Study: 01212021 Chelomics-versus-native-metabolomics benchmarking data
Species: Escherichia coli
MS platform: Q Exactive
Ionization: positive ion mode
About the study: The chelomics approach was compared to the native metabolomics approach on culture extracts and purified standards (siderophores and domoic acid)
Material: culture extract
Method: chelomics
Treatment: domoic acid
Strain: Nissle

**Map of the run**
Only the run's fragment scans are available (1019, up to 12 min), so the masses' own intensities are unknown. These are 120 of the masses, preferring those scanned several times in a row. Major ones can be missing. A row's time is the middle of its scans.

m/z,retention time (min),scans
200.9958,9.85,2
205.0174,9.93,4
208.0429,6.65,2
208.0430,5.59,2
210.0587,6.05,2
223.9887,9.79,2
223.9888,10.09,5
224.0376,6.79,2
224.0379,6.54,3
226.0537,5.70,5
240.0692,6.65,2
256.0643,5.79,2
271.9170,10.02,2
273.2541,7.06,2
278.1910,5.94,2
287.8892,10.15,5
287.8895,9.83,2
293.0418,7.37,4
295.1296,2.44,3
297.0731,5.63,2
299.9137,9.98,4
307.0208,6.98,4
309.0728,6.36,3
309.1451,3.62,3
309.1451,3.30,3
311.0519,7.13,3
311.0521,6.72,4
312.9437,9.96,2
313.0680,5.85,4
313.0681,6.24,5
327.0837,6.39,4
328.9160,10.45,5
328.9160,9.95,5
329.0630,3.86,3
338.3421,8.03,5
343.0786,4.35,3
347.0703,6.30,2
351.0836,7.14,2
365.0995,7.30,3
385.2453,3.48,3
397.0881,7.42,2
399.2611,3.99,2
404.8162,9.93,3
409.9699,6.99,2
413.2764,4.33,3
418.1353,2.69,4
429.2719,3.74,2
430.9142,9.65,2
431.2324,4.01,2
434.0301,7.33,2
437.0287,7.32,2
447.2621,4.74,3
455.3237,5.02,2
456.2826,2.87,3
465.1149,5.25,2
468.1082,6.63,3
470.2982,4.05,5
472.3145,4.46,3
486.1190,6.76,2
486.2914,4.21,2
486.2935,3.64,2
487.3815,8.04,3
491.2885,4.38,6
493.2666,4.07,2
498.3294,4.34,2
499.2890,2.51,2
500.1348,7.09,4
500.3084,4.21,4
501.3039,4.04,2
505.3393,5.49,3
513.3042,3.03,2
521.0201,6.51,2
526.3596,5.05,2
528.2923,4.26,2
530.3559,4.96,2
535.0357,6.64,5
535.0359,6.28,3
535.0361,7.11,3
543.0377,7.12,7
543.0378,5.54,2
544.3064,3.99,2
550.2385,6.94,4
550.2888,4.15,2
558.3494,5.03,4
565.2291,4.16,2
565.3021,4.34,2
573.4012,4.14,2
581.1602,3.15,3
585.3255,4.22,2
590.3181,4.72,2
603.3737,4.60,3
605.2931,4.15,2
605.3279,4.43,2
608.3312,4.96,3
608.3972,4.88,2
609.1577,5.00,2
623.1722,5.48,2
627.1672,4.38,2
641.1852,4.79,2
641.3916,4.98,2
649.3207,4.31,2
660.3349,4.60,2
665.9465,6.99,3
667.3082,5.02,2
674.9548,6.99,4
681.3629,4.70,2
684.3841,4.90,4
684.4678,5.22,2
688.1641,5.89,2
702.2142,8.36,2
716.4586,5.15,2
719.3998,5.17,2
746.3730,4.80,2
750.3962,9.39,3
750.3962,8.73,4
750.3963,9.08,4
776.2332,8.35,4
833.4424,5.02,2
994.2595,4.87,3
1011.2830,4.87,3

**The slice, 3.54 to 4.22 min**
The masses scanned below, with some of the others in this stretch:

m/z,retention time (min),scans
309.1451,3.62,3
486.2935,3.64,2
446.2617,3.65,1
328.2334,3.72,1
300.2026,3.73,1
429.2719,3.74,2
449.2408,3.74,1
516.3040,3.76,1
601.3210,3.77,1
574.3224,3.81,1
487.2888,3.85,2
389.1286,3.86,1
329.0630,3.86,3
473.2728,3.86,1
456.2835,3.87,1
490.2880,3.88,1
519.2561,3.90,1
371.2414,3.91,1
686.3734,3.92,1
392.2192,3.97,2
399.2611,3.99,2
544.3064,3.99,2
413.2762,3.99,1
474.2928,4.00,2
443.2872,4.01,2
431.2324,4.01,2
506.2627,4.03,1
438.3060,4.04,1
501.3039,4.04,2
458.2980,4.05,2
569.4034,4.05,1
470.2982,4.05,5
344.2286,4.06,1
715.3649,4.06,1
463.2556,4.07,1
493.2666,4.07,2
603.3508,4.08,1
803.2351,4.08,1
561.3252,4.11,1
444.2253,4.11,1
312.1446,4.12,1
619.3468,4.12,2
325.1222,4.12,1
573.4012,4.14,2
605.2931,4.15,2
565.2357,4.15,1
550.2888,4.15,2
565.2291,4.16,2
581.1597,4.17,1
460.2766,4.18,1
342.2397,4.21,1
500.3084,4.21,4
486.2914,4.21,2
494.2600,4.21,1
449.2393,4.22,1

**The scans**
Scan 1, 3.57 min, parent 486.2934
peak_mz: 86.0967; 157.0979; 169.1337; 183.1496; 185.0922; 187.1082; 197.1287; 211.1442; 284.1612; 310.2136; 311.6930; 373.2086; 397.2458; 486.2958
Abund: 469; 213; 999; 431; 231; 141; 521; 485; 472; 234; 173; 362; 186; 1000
Ion C22H40N5O7+, likely [M+H]+ of C22H39N5O7; structure open. Class: Polypeptides.
Assigned peaks:
  86.0967 = C5H12N+
  157.0979 = C7H13N2O2+
  169.1337 = C9H17N2O+
  183.1496 = C10H19N2O+
  185.0922 = C8H13N2O3+
  187.1082 = C8H15N2O3+
  197.1287 = C10H17N2O2+
  211.1442 = C11H19N2O2+
  284.1612 = C13H22N3O4+
  310.2136 = C16H28N3O3+
  373.2086 = C16H29N4O6+
  397.2458 = C19H33N4O5+ (C3H7NO2 lost)
  486.2958 = precursor

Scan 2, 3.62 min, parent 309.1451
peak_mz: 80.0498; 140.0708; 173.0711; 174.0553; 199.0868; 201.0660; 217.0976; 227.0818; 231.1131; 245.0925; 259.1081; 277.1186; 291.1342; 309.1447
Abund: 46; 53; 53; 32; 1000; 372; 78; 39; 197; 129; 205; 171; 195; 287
Ion C15H21N2O5+, likely [M+H]+ of C15H20N2O5; structure open.
Assigned peaks:
  80.0498 = C5H6N+
  140.0708 = C7H10NO2+
  173.0711 = C10H9N2O+
  199.0868 = C12H11N2O+
  217.0976 = C12H13N2O2+ (C3H8O3 lost)
  231.1131 = C13H15N2O2+ (C2H6O3 lost)
  245.0925 = C13H13N2O3+
  259.1081 = C14H15N2O3+
  277.1186 = C14H17N2O4+ (CH4O lost)
  291.1342 = C15H19N2O4+ (H2O lost)
  309.1447 = precursor

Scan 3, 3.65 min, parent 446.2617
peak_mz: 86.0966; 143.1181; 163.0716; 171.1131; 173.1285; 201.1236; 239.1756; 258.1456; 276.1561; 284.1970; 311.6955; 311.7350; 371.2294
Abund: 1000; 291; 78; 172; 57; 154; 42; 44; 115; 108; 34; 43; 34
Ion C19H36N5O7+, likely [M+H]+ of C19H35N5O7; structure open. Class: Polypeptides.
Assigned peaks:
  86.0966 = C5H12N+
  143.1181 = C7H15N2O+
  163.0716 = C5H11N2O4+
  171.1131 = C8H15N2O2+
  173.1285 = C8H17N2O2+
  201.1236 = C9H17N2O3+
  239.1756 = C13H23N2O2+
  258.1456 = C11H20N3O4+
  276.1561 = C11H22N3O5+
  284.1970 = C14H26N3O3+

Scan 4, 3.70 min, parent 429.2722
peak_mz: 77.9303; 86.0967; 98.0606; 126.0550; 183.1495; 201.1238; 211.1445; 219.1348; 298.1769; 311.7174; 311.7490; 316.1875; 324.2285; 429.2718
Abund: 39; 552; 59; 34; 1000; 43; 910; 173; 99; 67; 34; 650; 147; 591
Ion C20H37N4O6+, likely [M+H]+ of C20H36N4O6; structure open. Class: Polypeptides.
Assigned peaks:
  86.0967 = C5H12N+
  98.0606 = C5H8NO+
  183.1495 = C10H19N2O+
  201.1238 = C9H17N2O3+
  211.1445 = C11H19N2O2+
  219.1348 = C9H19N2O4+
  298.1769 = C14H24N3O4+
  316.1875 = C14H26N3O5+
  324.2285 = C17H30N3O3+
  429.2718 = precursor

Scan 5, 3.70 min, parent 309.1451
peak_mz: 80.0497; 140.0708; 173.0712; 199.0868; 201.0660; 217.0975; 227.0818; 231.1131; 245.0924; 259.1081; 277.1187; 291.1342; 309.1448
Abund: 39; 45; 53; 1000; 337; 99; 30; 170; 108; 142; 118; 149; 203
Ion C15H21N2O5+, likely [M+H]+ of C15H20N2O5; structure open.
Assigned peaks:
  140.0708 = C7H10NO2+
  173.0712 = C10H9N2O+
  199.0868 = C12H11N2O+
  217.0975 = C12H13N2O2+ (C3H8O3 lost)
  231.1131 = C13H15N2O2+ (C2H6O3 lost)
  245.0924 = C13H13N2O3+
  259.1081 = C14H15N2O3+
  277.1187 = C14H17N2O4+ (CH4O lost)
  291.1342 = C15H19N2O4+ (H2O lost)
  309.1448 = precursor

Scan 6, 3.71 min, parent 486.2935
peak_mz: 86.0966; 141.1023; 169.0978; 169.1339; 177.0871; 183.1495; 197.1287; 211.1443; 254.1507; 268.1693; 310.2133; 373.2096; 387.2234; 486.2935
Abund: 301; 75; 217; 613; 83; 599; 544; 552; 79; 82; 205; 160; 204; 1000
Ion C22H40N5O7+, likely [M+H]+ of C22H39N5O7; structure open. Class: Polypeptides.
Assigned peaks:
  86.0966 = C5H12N+
  141.1023 = C7H13N2O+
  169.0978 = C8H13N2O2+
  169.1339 = C9H17N2O+
  177.0871 = C6H13N2O4+
  183.1495 = C10H19N2O+
  197.1287 = C10H17N2O2+
  211.1443 = C11H19N2O2+
  254.1507 = C12H20N3O3+
  310.2133 = C16H28N3O3+
  373.2096 = C16H29N4O6+
  387.2234 = C17H31N4O6+ (C5H9NO lost)
  486.2935 = precursor

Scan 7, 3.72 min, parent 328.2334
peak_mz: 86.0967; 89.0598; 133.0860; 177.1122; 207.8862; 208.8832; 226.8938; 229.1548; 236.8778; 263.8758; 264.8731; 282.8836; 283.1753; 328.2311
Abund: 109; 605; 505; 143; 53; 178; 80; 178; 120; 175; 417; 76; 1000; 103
Tentative composition C14H34NO7+.
Assigned peaks:
  89.0598 = C4H9O2+
  133.0860 = C6H13O3+
  177.1122 = C8H17O4+
  283.1753 = C12H27O7+ (C2H7N lost)
  328.2311 = precursor
Candidates for C14H30O7 [M+NH4]+, with the chance of each:
  CCOCCOCCOCCOCCOCCOCCO (28%)
  CCC(O)COCCOCCOCCOCCOCCO (7%)
  other (65%)

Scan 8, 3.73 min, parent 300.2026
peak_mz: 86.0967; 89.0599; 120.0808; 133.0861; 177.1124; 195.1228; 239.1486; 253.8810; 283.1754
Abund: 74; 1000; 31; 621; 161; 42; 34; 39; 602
[M+NH4]+ of C12H26O7: Hexaethylene glycol, OCCOCCOCCOCCOCCOCCO. Class: Organooxygen compounds.
Assigned peaks:
  89.0599 = C4H9O2+
  133.0861 = C6H13O3+
  195.1228 = C8H19O5+
  283.1754 = C12H27O7+ (NH3 lost)
Candidates for C12H26O7 [M+NH4]+, with the chance of each:
  Hexaethylene glycol, OCCOCCOCCOCCOCCOCCO (94%)
  other (6%)

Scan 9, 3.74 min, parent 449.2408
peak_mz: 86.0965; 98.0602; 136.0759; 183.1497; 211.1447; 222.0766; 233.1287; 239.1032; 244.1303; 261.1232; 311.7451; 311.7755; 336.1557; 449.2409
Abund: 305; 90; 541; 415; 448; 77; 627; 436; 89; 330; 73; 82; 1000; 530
Ion C22H33N4O6+, likely [M+H]+ of C22H32N4O6; structure open. Class: Polypeptides.
Assigned peaks:
  86.0965 = C5H12N+
  98.0602 = C5H8NO+
  136.0759 = C8H10NO+
  183.1497 = C10H19N2O+
  211.1447 = C11H19N2O2+
  222.0766 = C11H12NO4+
  233.1287 = C13H17N2O2+
  239.1032 = C11H15N2O4+
  244.1303 = C10H18N3O4+
  261.1232 = C14H17N2O3+
  336.1557 = C16H22N3O5+
  449.2409 = precursor
Candidates for C22H32N4O6 [M+H]+, with the chance of each:
  CCC(C)C(N)C(=O)N1CCCC1C(=O)NC(Cc1ccc(O)cc1)C(=O)NCC(=O)O (in silico) (9%)
  CC(C)CC(N)C(=O)N1CCCC1C(=O)NC(Cc1ccc(O)cc1)C(=O)NCC(=O)O (in silico) (7%)
  other (84%)

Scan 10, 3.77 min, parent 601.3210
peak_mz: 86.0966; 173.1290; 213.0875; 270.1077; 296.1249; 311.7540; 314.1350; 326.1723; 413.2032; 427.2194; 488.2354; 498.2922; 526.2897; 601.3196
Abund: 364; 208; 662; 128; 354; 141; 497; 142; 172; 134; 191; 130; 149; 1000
Mass differences fit C2H5NO2 to 526.2897. Low-mass fragments fit 173.1290 C8H17N2O2+, 86.0966 C5H12N+. Tentative formulas, best first: C26H45N6O10+, score 0.16.

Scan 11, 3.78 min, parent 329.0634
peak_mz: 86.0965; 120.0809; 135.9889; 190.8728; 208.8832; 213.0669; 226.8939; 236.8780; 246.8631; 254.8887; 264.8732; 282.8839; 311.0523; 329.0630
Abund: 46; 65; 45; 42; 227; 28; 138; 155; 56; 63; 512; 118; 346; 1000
Mass differences fit H2O to 311.0523. Low-mass fragments fit 120.0809 C8H10N+, 86.0965 C5H12N+.

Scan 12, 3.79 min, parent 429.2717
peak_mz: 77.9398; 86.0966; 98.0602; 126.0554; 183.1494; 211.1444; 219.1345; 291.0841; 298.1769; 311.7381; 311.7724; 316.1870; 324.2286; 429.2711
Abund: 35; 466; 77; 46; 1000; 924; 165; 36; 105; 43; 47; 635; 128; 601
Ion C20H37N4O6+, likely [M+H]+ of C20H36N4O6; structure open. Class: Polypeptides.
Assigned peaks:
  86.0966 = C5H12N+
  98.0602 = C5H8NO+
  126.0554 = C6H8NO2+
  183.1494 = C10H19N2O+
  211.1444 = C11H19N2O2+
  219.1345 = C9H19N2O4+
  298.1769 = C14H24N3O4+
  316.1870 = C14H26N3O5+
  324.2286 = C17H30N3O3+
  429.2711 = precursor

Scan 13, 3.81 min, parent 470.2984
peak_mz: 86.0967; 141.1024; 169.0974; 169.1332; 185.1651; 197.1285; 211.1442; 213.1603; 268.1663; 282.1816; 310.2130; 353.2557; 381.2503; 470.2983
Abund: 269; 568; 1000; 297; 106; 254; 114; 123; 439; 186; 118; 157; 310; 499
Ion C22H40N5O6+, likely [M+H]+ of C22H39N5O6; structure open. Class: Polypeptides.
Assigned peaks:
  86.0967 = C5H12N+
  141.1024 = C7H13N2O+
  169.0974 = C8H13N2O2+
  169.1332 = C9H17N2O+
  185.1651 = C10H21N2O+
  197.1285 = C10H17N2O2+
  211.1442 = C11H19N2O2+
  213.1603 = C11H21N2O2+
  268.1663 = C13H22N3O3+
  282.1816 = C14H24N3O3+
  310.2130 = C16H28N3O3+
  353.2557 = C18H33N4O3+
  381.2503 = C19H33N4O4+ (C3H7NO2 lost)
  470.2983 = precursor

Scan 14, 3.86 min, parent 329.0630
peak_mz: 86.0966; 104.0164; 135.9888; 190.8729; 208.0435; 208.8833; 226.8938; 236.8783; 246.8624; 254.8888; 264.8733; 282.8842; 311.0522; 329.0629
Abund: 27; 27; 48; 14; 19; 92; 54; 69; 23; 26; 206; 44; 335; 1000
Mass differences fit H2O to 311.0522. Low-mass fragments fit 86.0966 C5H12N+.

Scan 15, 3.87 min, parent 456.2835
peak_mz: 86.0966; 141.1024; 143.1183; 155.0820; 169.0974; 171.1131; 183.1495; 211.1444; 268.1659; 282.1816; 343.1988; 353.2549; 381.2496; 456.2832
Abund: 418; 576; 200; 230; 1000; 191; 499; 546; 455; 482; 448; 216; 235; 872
Ion C21H38N5O6+, likely [M+H]+ of C21H37N5O6; structure open. Class: Polypeptides.
Assigned peaks:
  86.0966 = C5H12N+
  141.1024 = C7H13N2O+
  143.1183 = C7H15N2O+
  155.0820 = C7H11N2O2+
  169.0974 = C8H13N2O2+
  171.1131 = C8H15N2O2+
  183.1495 = C10H19N2O+
  211.1444 = C11H19N2O2+
  268.1659 = C13H22N3O3+
  282.1816 = C14H24N3O3+
  343.1988 = C15H27N4O5+
  353.2549 = C18H33N4O3+
  381.2496 = C19H33N4O4+ (C2H5NO2 lost)
  456.2832 = precursor

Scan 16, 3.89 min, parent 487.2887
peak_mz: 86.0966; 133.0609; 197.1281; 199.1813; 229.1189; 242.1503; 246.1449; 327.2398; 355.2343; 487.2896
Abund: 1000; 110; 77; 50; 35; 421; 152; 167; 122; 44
Ion C21H39N6O7+, likely [M+H]+ of C21H38N6O7; structure open. Class: Polypeptides.
Assigned peaks:
  86.0966 = C5H12N+
  133.0609 = C4H9N2O3+
  197.1281 = C10H17N2O2+
  199.1813 = C11H23N2O+
  242.1503 = C11H20N3O3+
  246.1449 = C10H20N3O4+
  327.2398 = C16H31N4O3+
  355.2343 = C17H31N4O4+
  487.2896 = precursor

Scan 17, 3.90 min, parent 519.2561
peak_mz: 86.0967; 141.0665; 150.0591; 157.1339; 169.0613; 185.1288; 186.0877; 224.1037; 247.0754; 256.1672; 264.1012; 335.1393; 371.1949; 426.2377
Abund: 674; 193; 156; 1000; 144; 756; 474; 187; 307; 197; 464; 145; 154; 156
Low-mass fragments fit 169.0613 C7H9N2O3+, 157.1339 C8H17N2O+, 141.0665 C6H9N2O2+, 86.0967 C5H12N+.

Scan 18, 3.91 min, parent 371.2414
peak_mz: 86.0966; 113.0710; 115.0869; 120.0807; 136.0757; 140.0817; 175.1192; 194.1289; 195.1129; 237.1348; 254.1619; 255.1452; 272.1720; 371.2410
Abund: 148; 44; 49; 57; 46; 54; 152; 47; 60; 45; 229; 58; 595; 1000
[M+H]+ of C16H30N6O4; a weak lead is Pro-Arg-Val, CC(C)C(NC(=O)C(CCCN=C(N)N)NC(=O)C1CCCN1)C(=O)O or something close to it.
Assigned peaks:
  86.0966 = C5H12N+
  113.0710 = C5H9N2O+
  115.0869 = C5H11N2O+
  120.0807 = C8H10N+
  136.0757 = C8H10NO+
  140.0817 = C6H10N3O+
  175.1192 = C6H15N4O2+
  194.1289 = C10H16N3O+
  195.1129 = C10H15N2O2+
  237.1348 = C11H17N4O2+
  254.1619 = C11H20N5O2+
  255.1452 = C11H19N4O3+
  272.1720 = C11H22N5O3+ (C5H9NO lost)
  371.2410 = precursor
Candidates for C16H30N6O4 [M+H]+, with the chance of each:
  Pro-Arg-Val, CC(C)C(NC(=O)C(CCCN=C(N)N)NC(=O)C1CCCN1)C(=O)O (37%)
  other (63%)

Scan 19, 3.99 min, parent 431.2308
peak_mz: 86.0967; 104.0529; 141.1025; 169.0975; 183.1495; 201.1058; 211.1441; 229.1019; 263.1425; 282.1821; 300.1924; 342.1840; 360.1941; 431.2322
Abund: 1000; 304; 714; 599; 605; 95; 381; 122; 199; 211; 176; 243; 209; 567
Ion C19H35N4O5S+, likely [M+H]+ of C19H34N4O5S; structure open. Class: Polypeptides.
Assigned peaks:
  86.0967 = C5H12N+
  104.0529 = C4H10NS+
  141.1025 = C7H13N2O+
  169.0975 = C8H13N2O2+
  183.1495 = C10H19N2O+
  201.1058 = C9H17N2OS+
  211.1441 = C11H19N2O2+
  263.1425 = C11H23N2O3S+
  282.1821 = C14H24N3O3+
  300.1924 = C14H26N3O4+
  342.1840 = C16H28N3O3S+ (C3H7NO2 lost)
  360.1941 = C16H30N3O4S+ (C3H5NO lost)
  431.2322 = precursor
Candidates for C19H34N4O5S [M+H]+, with the chance of each:
  CSCCC(NC(=O)C(CC(C)C)NC(=O)C1CCCN1C(=O)C(C)N)C(=O)O (in silico) (10%)
  CCC(C)C(NC(=O)C1CCCN1C(=O)C(C)N)C(=O)NC(CCSC)C(=O)O (in silico) (3%)
  other (87%)

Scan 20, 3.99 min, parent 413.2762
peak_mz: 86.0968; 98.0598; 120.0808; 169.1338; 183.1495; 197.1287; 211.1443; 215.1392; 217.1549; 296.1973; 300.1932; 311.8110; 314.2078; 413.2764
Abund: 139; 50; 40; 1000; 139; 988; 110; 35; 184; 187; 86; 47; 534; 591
Ion C20H37N4O5+, likely [M+H]+ of C20H36N4O5; structure open. Class: Polypeptides.
Assigned peaks:
  86.0968 = C5H12N+
  98.0598 = C5H8NO+
  169.1338 = C9H17N2O+
  183.1495 = C10H19N2O+
  197.1287 = C10H17N2O2+
  211.1443 = C11H19N2O2+
  217.1549 = C10H21N2O3+
  296.1973 = C15H26N3O3+
  314.2078 = C15H28N3O4+ (C5H9NO lost)
  413.2764 = precursor
Candidates for C20H36N4O5 [M+H]+, with the chance of each:
  CC(C)C(NC(=O)C(NC(=O)C(NC(=O)C1CCCN1)C(C)C)C(C)C)C(=O)O (in silico) (19%)
  other (81%)

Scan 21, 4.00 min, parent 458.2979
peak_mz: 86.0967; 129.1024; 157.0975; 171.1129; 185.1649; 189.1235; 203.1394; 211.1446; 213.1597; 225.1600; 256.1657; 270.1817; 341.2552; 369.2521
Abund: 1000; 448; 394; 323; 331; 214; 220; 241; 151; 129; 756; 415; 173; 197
Ion C21H40N5O6+, likely [M+H]+ of C21H39N5O6; structure open. Class: Carboxylic acids and derivatives.
Assigned peaks:
  86.0967 = C5H12N+
  129.1024 = C6H13N2O+
  157.0975 = C7H13N2O2+
  171.1129 = C8H15N2O2+
  185.1649 = C10H21N2O+
  189.1235 = C8H17N2O3+
  203.1394 = C9H19N2O3+
  211.1446 = C11H19N2O2+
  213.1597 = C11H21N2O2+
  225.1600 = C12H21N2O2+
  256.1657 = C12H22N3O3+
  270.1817 = C13H24N3O3+
  341.2552 = C17H33N4O3+

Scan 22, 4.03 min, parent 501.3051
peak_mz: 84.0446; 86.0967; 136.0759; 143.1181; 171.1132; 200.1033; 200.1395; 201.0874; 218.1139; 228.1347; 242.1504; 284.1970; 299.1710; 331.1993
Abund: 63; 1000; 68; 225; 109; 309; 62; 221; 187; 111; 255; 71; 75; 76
Ion C22H41N6O7+, likely [M+H]+ of C22H40N6O7; structure open.
Assigned peaks:
  84.0446 = C4H6NO+
  86.0967 = C5H12N+
  136.0759 = C8H10NO+
  143.1181 = C7H15N2O+
  171.1132 = C8H15N2O2+
  200.1033 = C8H14N3O3+
  200.1395 = C9H18N3O2+
  201.0874 = C8H13N2O4+
  218.1139 = C8H16N3O4+
  228.1347 = C10H18N3O3+
  242.1504 = C11H20N3O3+
  284.1970 = C14H26N3O3+
  299.1710 = C13H23N4O4+

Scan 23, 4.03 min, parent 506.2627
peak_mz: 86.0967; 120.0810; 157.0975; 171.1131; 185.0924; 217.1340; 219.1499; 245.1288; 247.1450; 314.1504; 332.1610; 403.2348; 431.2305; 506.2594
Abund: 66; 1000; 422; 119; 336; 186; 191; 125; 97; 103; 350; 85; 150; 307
Mass differences fit C2H5NO2 to 431.2305. Low-mass fragments fit 171.1131 C8H15N2O2+, 157.0975 C7H13N2O2+, 120.0810 C8H10N+, 86.0967 C5H12N+.

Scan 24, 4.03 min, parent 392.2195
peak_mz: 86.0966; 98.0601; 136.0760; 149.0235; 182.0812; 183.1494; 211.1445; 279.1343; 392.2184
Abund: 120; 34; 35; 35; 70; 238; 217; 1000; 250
Composition C20H30N3O5+; not identified further. Possibly formed in the source.
Assigned peaks:
  86.0966 = C5H12N+
  182.0812 = C9H12NO3+
  183.1494 = C10H19N2O+
  211.1445 = C11H19N2O2+
  279.1343 = C14H19N2O4+
  392.2184 = precursor

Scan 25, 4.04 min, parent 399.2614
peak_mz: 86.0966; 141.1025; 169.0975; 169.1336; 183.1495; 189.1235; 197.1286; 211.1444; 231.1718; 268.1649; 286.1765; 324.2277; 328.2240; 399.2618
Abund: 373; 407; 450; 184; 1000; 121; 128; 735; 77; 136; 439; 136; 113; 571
Ion C19H35N4O5+, likely [M+H]+ of C19H34N4O5; structure open. Class: Polypeptides.
Assigned peaks:
  86.0966 = C5H12N+
  141.1025 = C7H13N2O+
  169.0975 = C8H13N2O2+
  169.1336 = C9H17N2O+
  183.1495 = C10H19N2O+
  189.1235 = C8H17N2O3+
  197.1286 = C10H17N2O2+
  211.1444 = C11H19N2O2+
  268.1649 = C13H22N3O3+
  286.1765 = C13H24N3O4+
  324.2277 = C17H30N3O3+ (C2H5NO2 lost)
  328.2240 = C16H30N3O4+ (C3H5NO lost)
  399.2618 = precursor

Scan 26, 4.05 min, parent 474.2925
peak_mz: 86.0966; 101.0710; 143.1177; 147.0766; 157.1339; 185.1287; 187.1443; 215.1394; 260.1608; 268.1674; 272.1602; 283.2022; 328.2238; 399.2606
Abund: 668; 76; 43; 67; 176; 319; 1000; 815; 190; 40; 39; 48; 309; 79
Ion C21H40N5O7+, likely [M+H]+ of C21H39N5O7; structure open.
Assigned peaks:
  86.0966 = C5H12N+
  101.0710 = C4H9N2O+
  143.1177 = C7H15N2O+
  147.0766 = C5H11N2O3+
  157.1339 = C8H17N2O+
  185.1287 = C9H17N2O2+
  187.1443 = C9H19N2O2+
  215.1394 = C10H19N2O3+
  260.1608 = C11H22N3O4+
  283.2022 = C15H27N2O3+
  328.2238 = C16H30N3O4+
  399.2606 = C19H35N4O5+ (C2H5NO2 lost)

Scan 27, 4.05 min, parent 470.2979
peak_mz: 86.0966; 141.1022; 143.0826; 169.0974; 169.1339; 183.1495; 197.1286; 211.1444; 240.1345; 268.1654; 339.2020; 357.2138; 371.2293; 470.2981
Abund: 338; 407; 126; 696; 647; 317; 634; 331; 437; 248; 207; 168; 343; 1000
Ion C22H40N5O6+, likely [M+H]+ of C22H39N5O6; structure open. Class: Polypeptides.
Assigned peaks:
  86.0966 = C5H12N+
  141.1022 = C7H13N2O+
  143.0826 = C6H11N2O2+
  169.0974 = C8H13N2O2+
  169.1339 = C9H17N2O+
  183.1495 = C10H19N2O+
  197.1286 = C10H17N2O2+
  211.1444 = C11H19N2O2+
  240.1345 = C11H18N3O3+
  268.1654 = C13H22N3O3+
  339.2020 = C16H27N4O4+
  357.2138 = C16H29N4O5+
  371.2293 = C17H31N4O5+ (C5H9NO lost)
  470.2981 = precursor

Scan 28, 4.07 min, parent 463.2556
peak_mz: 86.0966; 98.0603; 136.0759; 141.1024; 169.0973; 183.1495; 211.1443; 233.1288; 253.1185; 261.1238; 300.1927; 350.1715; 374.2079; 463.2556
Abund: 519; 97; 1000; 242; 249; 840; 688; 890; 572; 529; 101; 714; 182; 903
Ion C23H35N4O6+, likely [M+H]+ of C23H34N4O6; structure open. Class: Polypeptides.
Assigned peaks:
  86.0966 = C5H12N+
  98.0603 = C5H8NO+
  136.0759 = C8H10NO+
  141.1024 = C7H13N2O+
  169.0973 = C8H13N2O2+
  183.1495 = C10H19N2O+
  211.1443 = C11H19N2O2+
  233.1288 = C13H17N2O2+
  253.1185 = C12H17N2O4+
  261.1238 = C14H17N2O3+
  300.1927 = C14H26N3O4+
  350.1715 = C17H24N3O5+
  374.2079 = C20H28N3O4+ (C3H7NO2 lost)
  463.2556 = precursor

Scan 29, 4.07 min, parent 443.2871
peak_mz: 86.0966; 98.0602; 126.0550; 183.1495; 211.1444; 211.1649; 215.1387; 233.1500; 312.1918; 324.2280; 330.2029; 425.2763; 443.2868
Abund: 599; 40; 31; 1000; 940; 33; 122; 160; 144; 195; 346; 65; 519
Ion C21H39N4O6+, likely [M+H]+ of C21H38N4O6; structure open. Class: Polypeptides.
Assigned peaks:
  86.0966 = C5H12N+
  98.0602 = C5H8NO+
  183.1495 = C10H19N2O+
  211.1444 = C11H19N2O2+
  215.1387 = C10H19N2O3+
  233.1500 = C10H21N2O4+
  312.1918 = C15H26N3O4+
  324.2280 = C17H30N3O3+
  330.2029 = C15H28N3O5+
  425.2763 = C21H37N4O5+ (H2O lost)
  443.2868 = precursor
Candidates for C21H38N4O6 [M+H]+, with the chance of each:
  CCC(C)C(N)C(=O)N1CCCC1C(=O)NC(C(=O)NC(C(=O)O)C(C)O)C(C)CC (in silico) (6%)
  CCC(C)C(N)C(=O)N1CCCC1C(=O)NC(CC(C)C)C(=O)NC(C(=O)O)C(C)O (in silico) (4%)
  other (90%)

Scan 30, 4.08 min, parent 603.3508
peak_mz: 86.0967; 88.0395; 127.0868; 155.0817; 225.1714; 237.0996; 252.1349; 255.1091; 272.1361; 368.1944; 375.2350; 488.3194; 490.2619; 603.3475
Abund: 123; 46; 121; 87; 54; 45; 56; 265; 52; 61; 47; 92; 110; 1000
Low-mass fragments fit 155.0817 C7H11N2O2+, 127.0868 C6H11N2O+, 88.0395 C3H6NO2+, 86.0967 C5H12N+. Tentative formulas, best first: C30H47N6O7+, score 0.33.

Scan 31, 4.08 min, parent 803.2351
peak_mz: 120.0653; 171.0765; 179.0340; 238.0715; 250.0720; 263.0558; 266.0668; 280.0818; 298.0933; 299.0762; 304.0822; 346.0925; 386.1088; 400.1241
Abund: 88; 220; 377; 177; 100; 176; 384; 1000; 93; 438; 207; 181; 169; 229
Low-mass fragments fit 171.0765 C7H11N2O3+, 120.0653 C4H10NO3+.

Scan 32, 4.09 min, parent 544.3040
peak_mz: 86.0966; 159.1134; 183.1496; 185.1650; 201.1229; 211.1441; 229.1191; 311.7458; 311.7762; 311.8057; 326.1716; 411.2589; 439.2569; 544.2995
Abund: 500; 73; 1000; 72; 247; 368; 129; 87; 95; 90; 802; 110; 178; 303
Low-mass fragments fit 159.1134 C7H15N2O2+, 86.0966 C5H12N+.

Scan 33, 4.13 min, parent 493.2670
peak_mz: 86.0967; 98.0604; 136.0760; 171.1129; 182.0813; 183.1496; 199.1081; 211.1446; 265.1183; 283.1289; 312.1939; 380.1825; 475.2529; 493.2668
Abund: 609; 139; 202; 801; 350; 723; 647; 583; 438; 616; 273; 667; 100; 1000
Ion C24H37N4O7+, likely [M+H]+ of C24H36N4O7; structure open.
Assigned peaks:
  86.0967 = C5H12N+
  98.0604 = C5H8NO+
  136.0760 = C8H10NO+
  171.1129 = C8H15N2O2+
  182.0813 = C9H12NO3+
  183.1496 = C10H19N2O+
  199.1081 = C9H15N2O3+
  211.1446 = C11H19N2O2+
  265.1183 = C13H17N2O4+
  283.1289 = C13H19N2O5+
  380.1825 = C18H26N3O6+
  493.2668 = precursor

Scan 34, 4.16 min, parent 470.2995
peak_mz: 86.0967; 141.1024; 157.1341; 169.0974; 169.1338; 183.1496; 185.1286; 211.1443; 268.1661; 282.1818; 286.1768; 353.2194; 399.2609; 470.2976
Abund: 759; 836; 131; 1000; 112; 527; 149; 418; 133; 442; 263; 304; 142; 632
Ion C22H40N5O6+, likely [M+H]+ of C22H39N5O6; structure open. Class: Polypeptides.
Assigned peaks:
  86.0967 = C5H12N+
  141.1024 = C7H13N2O+
  157.1341 = C8H17N2O+
  169.0974 = C8H13N2O2+
  169.1338 = C9H17N2O+
  183.1496 = C10H19N2O+
  185.1286 = C9H17N2O2+
  211.1443 = C11H19N2O2+
  268.1661 = C13H22N3O3+
  282.1818 = C14H24N3O3+
  286.1768 = C13H24N3O4+
  353.2194 = C17H29N4O4+
  399.2609 = C19H35N4O5+ (C3H5NO lost)
  470.2976 = precursor

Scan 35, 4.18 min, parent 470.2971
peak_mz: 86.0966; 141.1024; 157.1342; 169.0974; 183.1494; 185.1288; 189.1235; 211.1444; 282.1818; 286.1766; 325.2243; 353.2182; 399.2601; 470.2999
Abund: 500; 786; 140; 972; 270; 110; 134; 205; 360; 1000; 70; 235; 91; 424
Ion C22H40N5O6+, likely [M+H]+ of C22H39N5O6; structure open. Class: Polypeptides.
Assigned peaks:
  86.0966 = C5H12N+
  141.1024 = C7H13N2O+
  157.1342 = C8H17N2O+
  169.0974 = C8H13N2O2+
  183.1494 = C10H19N2O+
  185.1288 = C9H17N2O2+
  189.1235 = C8H17N2O3+
  211.1444 = C11H19N2O2+
  282.1818 = C14H24N3O3+
  286.1766 = C13H24N3O4+
  325.2243 = C16H29N4O3+
  353.2182 = C17H29N4O4+
  399.2601 = C19H35N4O5+ (C3H5NO lost)
  470.2999 = precursor

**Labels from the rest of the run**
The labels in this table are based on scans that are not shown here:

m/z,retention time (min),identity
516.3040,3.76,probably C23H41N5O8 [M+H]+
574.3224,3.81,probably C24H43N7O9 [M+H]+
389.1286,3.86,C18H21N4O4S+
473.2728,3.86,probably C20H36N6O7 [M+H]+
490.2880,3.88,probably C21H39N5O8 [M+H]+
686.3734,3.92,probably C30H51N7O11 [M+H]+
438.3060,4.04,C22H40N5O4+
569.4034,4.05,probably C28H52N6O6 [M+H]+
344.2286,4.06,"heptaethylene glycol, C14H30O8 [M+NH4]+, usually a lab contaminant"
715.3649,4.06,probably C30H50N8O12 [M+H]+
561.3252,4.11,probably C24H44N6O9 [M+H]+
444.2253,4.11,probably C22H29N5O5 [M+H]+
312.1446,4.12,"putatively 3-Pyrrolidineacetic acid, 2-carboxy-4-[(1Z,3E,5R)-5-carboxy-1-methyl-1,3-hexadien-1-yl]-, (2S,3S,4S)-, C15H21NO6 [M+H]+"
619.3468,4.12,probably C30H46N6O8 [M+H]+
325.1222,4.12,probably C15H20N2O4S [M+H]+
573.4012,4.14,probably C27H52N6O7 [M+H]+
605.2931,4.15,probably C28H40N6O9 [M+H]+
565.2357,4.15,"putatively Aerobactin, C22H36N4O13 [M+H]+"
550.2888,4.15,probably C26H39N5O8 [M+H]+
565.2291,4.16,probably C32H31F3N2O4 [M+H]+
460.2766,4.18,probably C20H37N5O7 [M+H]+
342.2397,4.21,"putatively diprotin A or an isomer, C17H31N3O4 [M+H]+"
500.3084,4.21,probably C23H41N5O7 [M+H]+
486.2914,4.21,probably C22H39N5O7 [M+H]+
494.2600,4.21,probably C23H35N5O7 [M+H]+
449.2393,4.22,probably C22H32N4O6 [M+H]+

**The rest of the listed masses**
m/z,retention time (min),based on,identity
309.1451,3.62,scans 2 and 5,probably C15H20N2O5 [M+H]+
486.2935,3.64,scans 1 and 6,probably C22H39N5O7 [M+H]+
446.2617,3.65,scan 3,probably C19H35N5O7 [M+H]+
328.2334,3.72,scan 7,tentatively C14H34NO7+
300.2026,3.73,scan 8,"Hexaethylene glycol, C12H26O7 [M+NH4]+, usually a lab contaminant"
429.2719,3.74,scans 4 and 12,probably C20H36N4O6 [M+H]+
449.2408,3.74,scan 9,probably C22H32N4O6 [M+H]+
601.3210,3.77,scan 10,unassigned
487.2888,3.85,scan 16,probably C21H38N6O7 [M+H]+
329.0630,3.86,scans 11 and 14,unassigned
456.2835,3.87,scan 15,probably C21H37N5O6 [M+H]+
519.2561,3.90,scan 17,unassigned
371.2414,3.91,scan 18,"tentatively Pro-Arg-Val or an isomer, C16H30N6O4 [M+H]+"
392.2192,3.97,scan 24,C20H30N3O5+
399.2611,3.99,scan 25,probably C19H34N4O5 [M+H]+
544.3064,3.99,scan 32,unassigned
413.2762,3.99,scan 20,probably C20H36N4O5 [M+H]+
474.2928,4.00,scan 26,probably C21H39N5O7 [M+H]+
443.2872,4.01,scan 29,probably C21H38N4O6 [M+H]+
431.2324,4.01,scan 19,probably C19H34N4O5S [M+H]+
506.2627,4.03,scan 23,unassigned
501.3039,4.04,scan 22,probably C22H40N6O7 [M+H]+
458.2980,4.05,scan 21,probably C21H39N5O6 [M+H]+
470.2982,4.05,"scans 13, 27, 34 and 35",probably C22H39N5O6 [M+H]+
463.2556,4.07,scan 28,probably C23H34N4O6 [M+H]+
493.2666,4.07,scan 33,probably C24H36N4O7 [M+H]+
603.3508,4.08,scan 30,unassigned
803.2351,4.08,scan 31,unassigned
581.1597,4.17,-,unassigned